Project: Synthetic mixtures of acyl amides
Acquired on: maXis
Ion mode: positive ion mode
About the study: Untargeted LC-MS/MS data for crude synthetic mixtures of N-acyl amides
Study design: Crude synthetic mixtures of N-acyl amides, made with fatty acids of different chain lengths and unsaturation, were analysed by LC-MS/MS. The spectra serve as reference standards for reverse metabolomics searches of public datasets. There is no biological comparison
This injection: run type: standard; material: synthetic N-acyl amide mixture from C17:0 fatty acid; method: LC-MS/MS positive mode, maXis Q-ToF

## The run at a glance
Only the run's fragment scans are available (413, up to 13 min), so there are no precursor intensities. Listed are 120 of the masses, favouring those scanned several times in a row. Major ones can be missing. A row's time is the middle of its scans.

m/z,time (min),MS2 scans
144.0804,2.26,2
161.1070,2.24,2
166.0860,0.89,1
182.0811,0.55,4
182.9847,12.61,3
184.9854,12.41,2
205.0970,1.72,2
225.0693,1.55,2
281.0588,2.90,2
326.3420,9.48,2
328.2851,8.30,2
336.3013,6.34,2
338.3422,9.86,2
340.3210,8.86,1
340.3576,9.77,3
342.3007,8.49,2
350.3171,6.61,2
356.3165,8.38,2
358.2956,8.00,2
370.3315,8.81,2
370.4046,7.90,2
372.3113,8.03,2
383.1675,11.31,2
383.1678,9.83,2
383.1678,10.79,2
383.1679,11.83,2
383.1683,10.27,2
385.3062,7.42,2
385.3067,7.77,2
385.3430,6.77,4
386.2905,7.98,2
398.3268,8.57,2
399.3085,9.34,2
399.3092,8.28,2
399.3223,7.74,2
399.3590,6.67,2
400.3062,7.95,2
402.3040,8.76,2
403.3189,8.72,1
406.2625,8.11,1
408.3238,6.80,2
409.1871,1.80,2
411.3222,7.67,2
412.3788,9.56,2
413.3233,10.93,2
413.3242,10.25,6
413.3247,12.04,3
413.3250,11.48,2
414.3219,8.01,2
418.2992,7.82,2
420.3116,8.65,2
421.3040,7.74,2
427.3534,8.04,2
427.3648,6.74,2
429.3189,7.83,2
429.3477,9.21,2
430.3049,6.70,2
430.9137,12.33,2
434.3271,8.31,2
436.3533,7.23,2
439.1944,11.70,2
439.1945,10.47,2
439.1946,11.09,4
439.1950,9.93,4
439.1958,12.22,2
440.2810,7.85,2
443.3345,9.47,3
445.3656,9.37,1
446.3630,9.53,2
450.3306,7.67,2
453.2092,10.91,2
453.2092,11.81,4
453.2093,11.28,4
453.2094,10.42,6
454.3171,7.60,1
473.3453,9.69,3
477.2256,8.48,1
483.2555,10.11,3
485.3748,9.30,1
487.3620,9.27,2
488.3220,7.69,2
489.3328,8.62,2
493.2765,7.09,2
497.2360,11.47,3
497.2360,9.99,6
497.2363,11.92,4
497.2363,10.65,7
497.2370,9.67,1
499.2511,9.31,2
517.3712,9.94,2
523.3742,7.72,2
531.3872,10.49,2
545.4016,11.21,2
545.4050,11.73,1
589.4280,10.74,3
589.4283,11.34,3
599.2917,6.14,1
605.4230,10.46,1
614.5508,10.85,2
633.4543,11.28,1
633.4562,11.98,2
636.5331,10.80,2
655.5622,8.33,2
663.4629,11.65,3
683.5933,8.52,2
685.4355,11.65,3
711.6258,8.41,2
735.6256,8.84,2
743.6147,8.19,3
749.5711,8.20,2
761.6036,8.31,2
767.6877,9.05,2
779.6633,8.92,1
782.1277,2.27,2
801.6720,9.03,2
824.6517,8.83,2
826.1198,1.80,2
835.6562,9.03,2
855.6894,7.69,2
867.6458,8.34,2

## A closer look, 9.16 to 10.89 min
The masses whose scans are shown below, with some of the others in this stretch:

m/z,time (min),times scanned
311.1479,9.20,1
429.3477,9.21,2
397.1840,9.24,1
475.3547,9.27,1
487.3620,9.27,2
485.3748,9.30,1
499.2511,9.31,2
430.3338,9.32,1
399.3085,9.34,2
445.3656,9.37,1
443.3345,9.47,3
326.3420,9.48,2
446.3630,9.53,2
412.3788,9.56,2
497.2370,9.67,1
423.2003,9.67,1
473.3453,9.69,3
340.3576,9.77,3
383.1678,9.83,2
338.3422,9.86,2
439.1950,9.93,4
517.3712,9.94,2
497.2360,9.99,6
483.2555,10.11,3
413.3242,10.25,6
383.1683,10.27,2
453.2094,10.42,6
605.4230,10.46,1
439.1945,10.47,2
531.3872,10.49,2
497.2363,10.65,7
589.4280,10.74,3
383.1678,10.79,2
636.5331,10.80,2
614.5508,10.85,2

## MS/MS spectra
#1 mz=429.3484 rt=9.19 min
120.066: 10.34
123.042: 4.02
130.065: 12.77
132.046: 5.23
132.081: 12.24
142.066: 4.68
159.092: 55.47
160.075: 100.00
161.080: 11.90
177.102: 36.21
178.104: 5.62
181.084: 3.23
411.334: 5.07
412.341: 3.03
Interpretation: Ion C27H45N2O2+, likely [M+H]+ of C27H44N2O2; structure open. (p = 0.98).
Structure candidates for C27H44N2O2 [M+H]+, most likely first:
  N-[2-(5-hydroxy-1H-indol-3-yl)ethyl]heptadecanamide, CCCCCCCCCCCCCCCCC(=O)NCCc1c[nH]c2ccc(O)cc12 (in silico) 16%
  other 84%
Fragment ions:
  177.102: C10H13N2O+
  160.075: C10H10NO+
  159.092: C10H11N2+
  142.066: C10H8N+
  132.081: C9H10N+
  130.065: C9H8N+

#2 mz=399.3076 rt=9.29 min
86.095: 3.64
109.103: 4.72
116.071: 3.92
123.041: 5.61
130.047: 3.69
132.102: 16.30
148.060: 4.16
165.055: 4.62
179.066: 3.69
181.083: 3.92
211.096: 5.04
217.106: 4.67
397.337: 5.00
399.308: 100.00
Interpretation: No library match. Formula: undetermined. By mass alone: 132.102 C6H14NO2+, 116.071 C5H10NO2+.

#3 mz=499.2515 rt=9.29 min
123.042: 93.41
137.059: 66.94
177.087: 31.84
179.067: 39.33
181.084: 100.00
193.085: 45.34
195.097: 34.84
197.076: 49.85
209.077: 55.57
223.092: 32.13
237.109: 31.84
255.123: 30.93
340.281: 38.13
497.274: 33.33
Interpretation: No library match. Formula: undetermined.

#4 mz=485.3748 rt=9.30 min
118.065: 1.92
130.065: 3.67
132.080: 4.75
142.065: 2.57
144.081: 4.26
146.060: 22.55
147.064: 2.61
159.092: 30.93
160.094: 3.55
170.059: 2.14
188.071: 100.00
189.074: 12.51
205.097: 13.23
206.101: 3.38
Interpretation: Level 2: C30H48N2O3 | [M+H]+ | CCCCCCCCCCCCCCCCCCC(=O)NC(Cc1c[nH]c2ccccc12)C(=O)O The spectrum does not place double bonds or branches.
Fragment ions:
  205.097: C11H13N2O2+
  188.071: C11H10NO2+
  170.059: C11H8NO+
  159.092: C10H11N2+
  146.060: C9H8NO+
  144.081: C10H10N+
  142.065: C10H8N+
  132.080: C9H10N+
  130.065: C9H8N+
  118.065: C8H8N+

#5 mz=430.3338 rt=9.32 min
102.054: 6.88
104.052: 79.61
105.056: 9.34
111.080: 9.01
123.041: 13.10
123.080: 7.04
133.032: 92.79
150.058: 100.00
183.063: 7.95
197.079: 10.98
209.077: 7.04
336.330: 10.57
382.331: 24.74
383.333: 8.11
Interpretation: Ion C24H48NO3S+, likely [M+H]+ of C24H47NO3S; structure open. (p = 0.97).
Structure candidates for C24H47NO3S [M+H]+, most likely first:
  Met-C19:0, CCCCCCCCCCCCCCCCCCC(=O)NC(CCSC)C(=O)O (in silico) 11%
  other 89%
Fragment ions:
  382.331: C23H44NO3+ (loss of CH4S)
  150.058: C5H12NO2S+
  133.032: C5H9O2S+
  123.080: C8H11O+
  111.080: C7H11O+
  104.052: C4H10NS+
  102.054: C4H8NO2+

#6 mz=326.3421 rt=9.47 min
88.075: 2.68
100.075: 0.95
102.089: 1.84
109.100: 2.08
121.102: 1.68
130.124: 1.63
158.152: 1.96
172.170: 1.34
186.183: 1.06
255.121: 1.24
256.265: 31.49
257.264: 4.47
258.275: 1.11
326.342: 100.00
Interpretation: Ion formula C21H44NO+; adduct and structure open. This scan alone may not settle the call.

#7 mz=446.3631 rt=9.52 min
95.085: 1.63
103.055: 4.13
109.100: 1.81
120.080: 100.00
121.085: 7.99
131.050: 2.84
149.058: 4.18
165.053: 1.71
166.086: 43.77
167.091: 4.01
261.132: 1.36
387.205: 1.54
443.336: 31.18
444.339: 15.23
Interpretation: Level 2: C28H47NO3 | [M+H]+ | CCCCCCCCCCCCCCCCCCC(=O)NC(Cc1ccccc1)C(=O)O Branching and double-bond position are not determined by this spectrum.
Fragment ions:
  166.086: C9H12NO2+
  120.080: C8H10N+
  109.100: C8H13+
  103.055: C8H7+
  95.085: C7H11+

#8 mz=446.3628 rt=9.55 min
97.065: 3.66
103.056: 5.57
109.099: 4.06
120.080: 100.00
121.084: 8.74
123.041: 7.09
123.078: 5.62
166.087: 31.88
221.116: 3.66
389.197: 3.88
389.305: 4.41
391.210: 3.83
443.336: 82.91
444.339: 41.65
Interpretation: Tentatively 2-(nonadecanoylamino)-3-phenylpropanoic acid, CCCCCCCCCCCCCCCCCCC(=O)NC(Cc1ccccc1)C(=O)O or a related isomer (C28H47NO3, [M+H]+). The candidate was generated in silico. (p = 0.68). Class: Carboxylic acids and derivatives.
Fragment ions:
  389.305: C25H41O3+ (loss of C3H7N)
  166.087: C9H12NO2+
  120.080: C8H10N+

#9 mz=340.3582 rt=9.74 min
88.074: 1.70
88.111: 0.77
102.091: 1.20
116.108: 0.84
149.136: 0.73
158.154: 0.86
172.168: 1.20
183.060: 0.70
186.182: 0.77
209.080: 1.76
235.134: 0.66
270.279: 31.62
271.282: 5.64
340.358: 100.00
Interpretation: Ion formula probably C22H46NO+. This scan alone may not settle the call. (p = 0.89).
Fragment ions:
  340.358: C22H46NO+ (precursor)
  270.279: C17H36NO+ (loss of C5H10)

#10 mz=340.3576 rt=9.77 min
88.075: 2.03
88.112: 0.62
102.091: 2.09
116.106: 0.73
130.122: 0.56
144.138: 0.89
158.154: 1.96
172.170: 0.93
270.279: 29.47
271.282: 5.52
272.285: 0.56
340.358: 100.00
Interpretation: Ion formula C22H46NO+; adduct and structure open. (p = 1.00).
Fragment ions:
  340.358: C22H46NO+ (precursor)
  270.279: C17H36NO+ (loss of C5H10)
  158.154: C9H20NO+
  102.091: C5H12NO+
  88.075: C4H10NO+

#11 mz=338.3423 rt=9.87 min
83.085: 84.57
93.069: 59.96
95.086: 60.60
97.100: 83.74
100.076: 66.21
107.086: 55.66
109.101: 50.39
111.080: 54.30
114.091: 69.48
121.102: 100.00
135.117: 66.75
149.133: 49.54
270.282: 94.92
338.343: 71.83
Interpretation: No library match. Formula: undetermined. By mass alone: 135.117 C10H15+, 114.091 C6H12NO+, 111.080 C7H11O+, 109.101 C8H13+, 107.086 C8H11+, 97.100 C7H13+, 93.069 C7H9+, 83.085 C6H11+.

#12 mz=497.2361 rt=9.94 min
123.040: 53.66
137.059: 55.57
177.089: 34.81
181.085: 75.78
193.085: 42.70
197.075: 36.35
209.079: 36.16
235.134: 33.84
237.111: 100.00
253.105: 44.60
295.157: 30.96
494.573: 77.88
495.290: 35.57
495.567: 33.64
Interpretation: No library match. Formula: undetermined.

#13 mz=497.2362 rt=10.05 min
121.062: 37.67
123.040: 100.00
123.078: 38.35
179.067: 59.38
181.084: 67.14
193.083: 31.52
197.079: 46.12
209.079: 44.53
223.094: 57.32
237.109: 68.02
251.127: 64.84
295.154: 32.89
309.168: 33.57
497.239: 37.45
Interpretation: Ion C23H38NaO10+, likely [M+Na]+ of C23H38O10; structure open. This scan alone may not settle the call. (p = 0.77).
Fragment ions:
  497.239: C23H38NaO10+ (precursor)
  309.168: C17H25O5+
  295.154: C16H23O5+
  251.127: C14H19O4+
  237.109: C11H18NaO4+
  223.094: C10H16NaO4+
  209.079: C9H14NaO4+
  197.079: C10H13O4+
  193.083: C9H14NaO3+
  181.084: C8H14NaO3+
  179.067: C8H12NaO3+
  123.078: C6H12NaO+
  121.062: C6H10NaO+

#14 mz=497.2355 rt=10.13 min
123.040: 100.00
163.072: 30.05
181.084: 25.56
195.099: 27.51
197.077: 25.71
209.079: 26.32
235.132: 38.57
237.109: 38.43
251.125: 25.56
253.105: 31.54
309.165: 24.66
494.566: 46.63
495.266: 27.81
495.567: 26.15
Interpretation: Ion formula probably C23H38NaO10+. This scan alone may not settle the call.

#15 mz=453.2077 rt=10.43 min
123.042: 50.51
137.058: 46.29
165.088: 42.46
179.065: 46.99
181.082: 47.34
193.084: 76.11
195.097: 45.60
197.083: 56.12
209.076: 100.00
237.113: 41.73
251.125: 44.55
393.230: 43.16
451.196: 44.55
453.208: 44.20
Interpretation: Ion formula probably C21H34NaO9+. This scan alone may not settle the call.

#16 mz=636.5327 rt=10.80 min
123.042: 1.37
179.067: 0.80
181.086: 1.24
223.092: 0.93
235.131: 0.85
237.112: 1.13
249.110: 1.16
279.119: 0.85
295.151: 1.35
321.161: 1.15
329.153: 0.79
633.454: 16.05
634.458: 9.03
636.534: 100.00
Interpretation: Ion formula probably C40H71NNaO3+. This ion alone may not settle the call.

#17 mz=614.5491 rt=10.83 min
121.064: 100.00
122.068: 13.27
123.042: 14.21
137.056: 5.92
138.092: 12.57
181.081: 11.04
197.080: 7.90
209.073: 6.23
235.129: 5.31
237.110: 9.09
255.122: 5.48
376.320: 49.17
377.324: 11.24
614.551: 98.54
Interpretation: Ion C40H72NO3+, likely [M+H]+ of C40H71NO3; structure open. (p = 0.74).
Fragment ions:
  614.551: C40H72NO3+ (precursor)
  376.320: C24H42NO2+
  121.064: C8H9O+

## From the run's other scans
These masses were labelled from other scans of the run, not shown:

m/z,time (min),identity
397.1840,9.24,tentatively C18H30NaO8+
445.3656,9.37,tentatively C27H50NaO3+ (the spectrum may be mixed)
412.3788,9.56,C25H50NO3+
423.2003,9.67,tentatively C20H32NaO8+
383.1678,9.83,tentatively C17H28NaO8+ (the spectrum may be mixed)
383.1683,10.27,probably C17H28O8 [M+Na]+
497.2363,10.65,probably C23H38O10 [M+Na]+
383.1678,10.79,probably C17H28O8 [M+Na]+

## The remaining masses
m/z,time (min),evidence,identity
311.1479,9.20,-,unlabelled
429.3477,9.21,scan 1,probably C27H44N2O2 [M+H]+
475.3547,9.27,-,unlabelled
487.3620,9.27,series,"likely a PEG-type polymer or detergent, in a series with steps of C2H4O"
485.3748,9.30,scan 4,"putatively CCCCCCCCCCCCCCCCCCC(=O)NC(Cc1c[nH]c2ccccc12)C(=O)O or an isomer, C30H48N2O3 [M+H]+"
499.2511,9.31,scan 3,unlabelled
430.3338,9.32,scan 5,probably C24H47NO3S [M+H]+
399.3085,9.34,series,"likely a PEG-type polymer or detergent, in a series with steps of C2H4O"
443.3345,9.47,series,"likely a PEG-type polymer or detergent, in a series with steps of C2H4O"
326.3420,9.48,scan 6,probably C21H44NO+
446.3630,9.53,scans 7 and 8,"putatively CCCCCCCCCCCCCCCCCCC(=O)NC(Cc1ccccc1)C(=O)O or an isomer, C28H47NO3 [M+H]+"
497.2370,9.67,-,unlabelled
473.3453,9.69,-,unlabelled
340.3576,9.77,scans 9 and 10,tentatively C22H46NO+
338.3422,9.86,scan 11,unlabelled
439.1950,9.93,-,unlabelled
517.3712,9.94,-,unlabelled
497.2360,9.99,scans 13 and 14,probably C23H38O10 [M+Na]+
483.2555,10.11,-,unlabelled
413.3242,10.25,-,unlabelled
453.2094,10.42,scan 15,tentatively C21H34NaO9+
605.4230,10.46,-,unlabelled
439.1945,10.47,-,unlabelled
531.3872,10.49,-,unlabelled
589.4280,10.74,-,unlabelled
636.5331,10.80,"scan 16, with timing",probably [M+Na]+ of the molecule that gives 614.5508 (C40H71NO3)
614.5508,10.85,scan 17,probably C40H71NO3 [M+H]+

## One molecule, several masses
- At 10.85 min, 2 masses probably come from one molecule, C40H71NO3: 614.5508 [M+H]+ and 636.5331 [M+Na]+.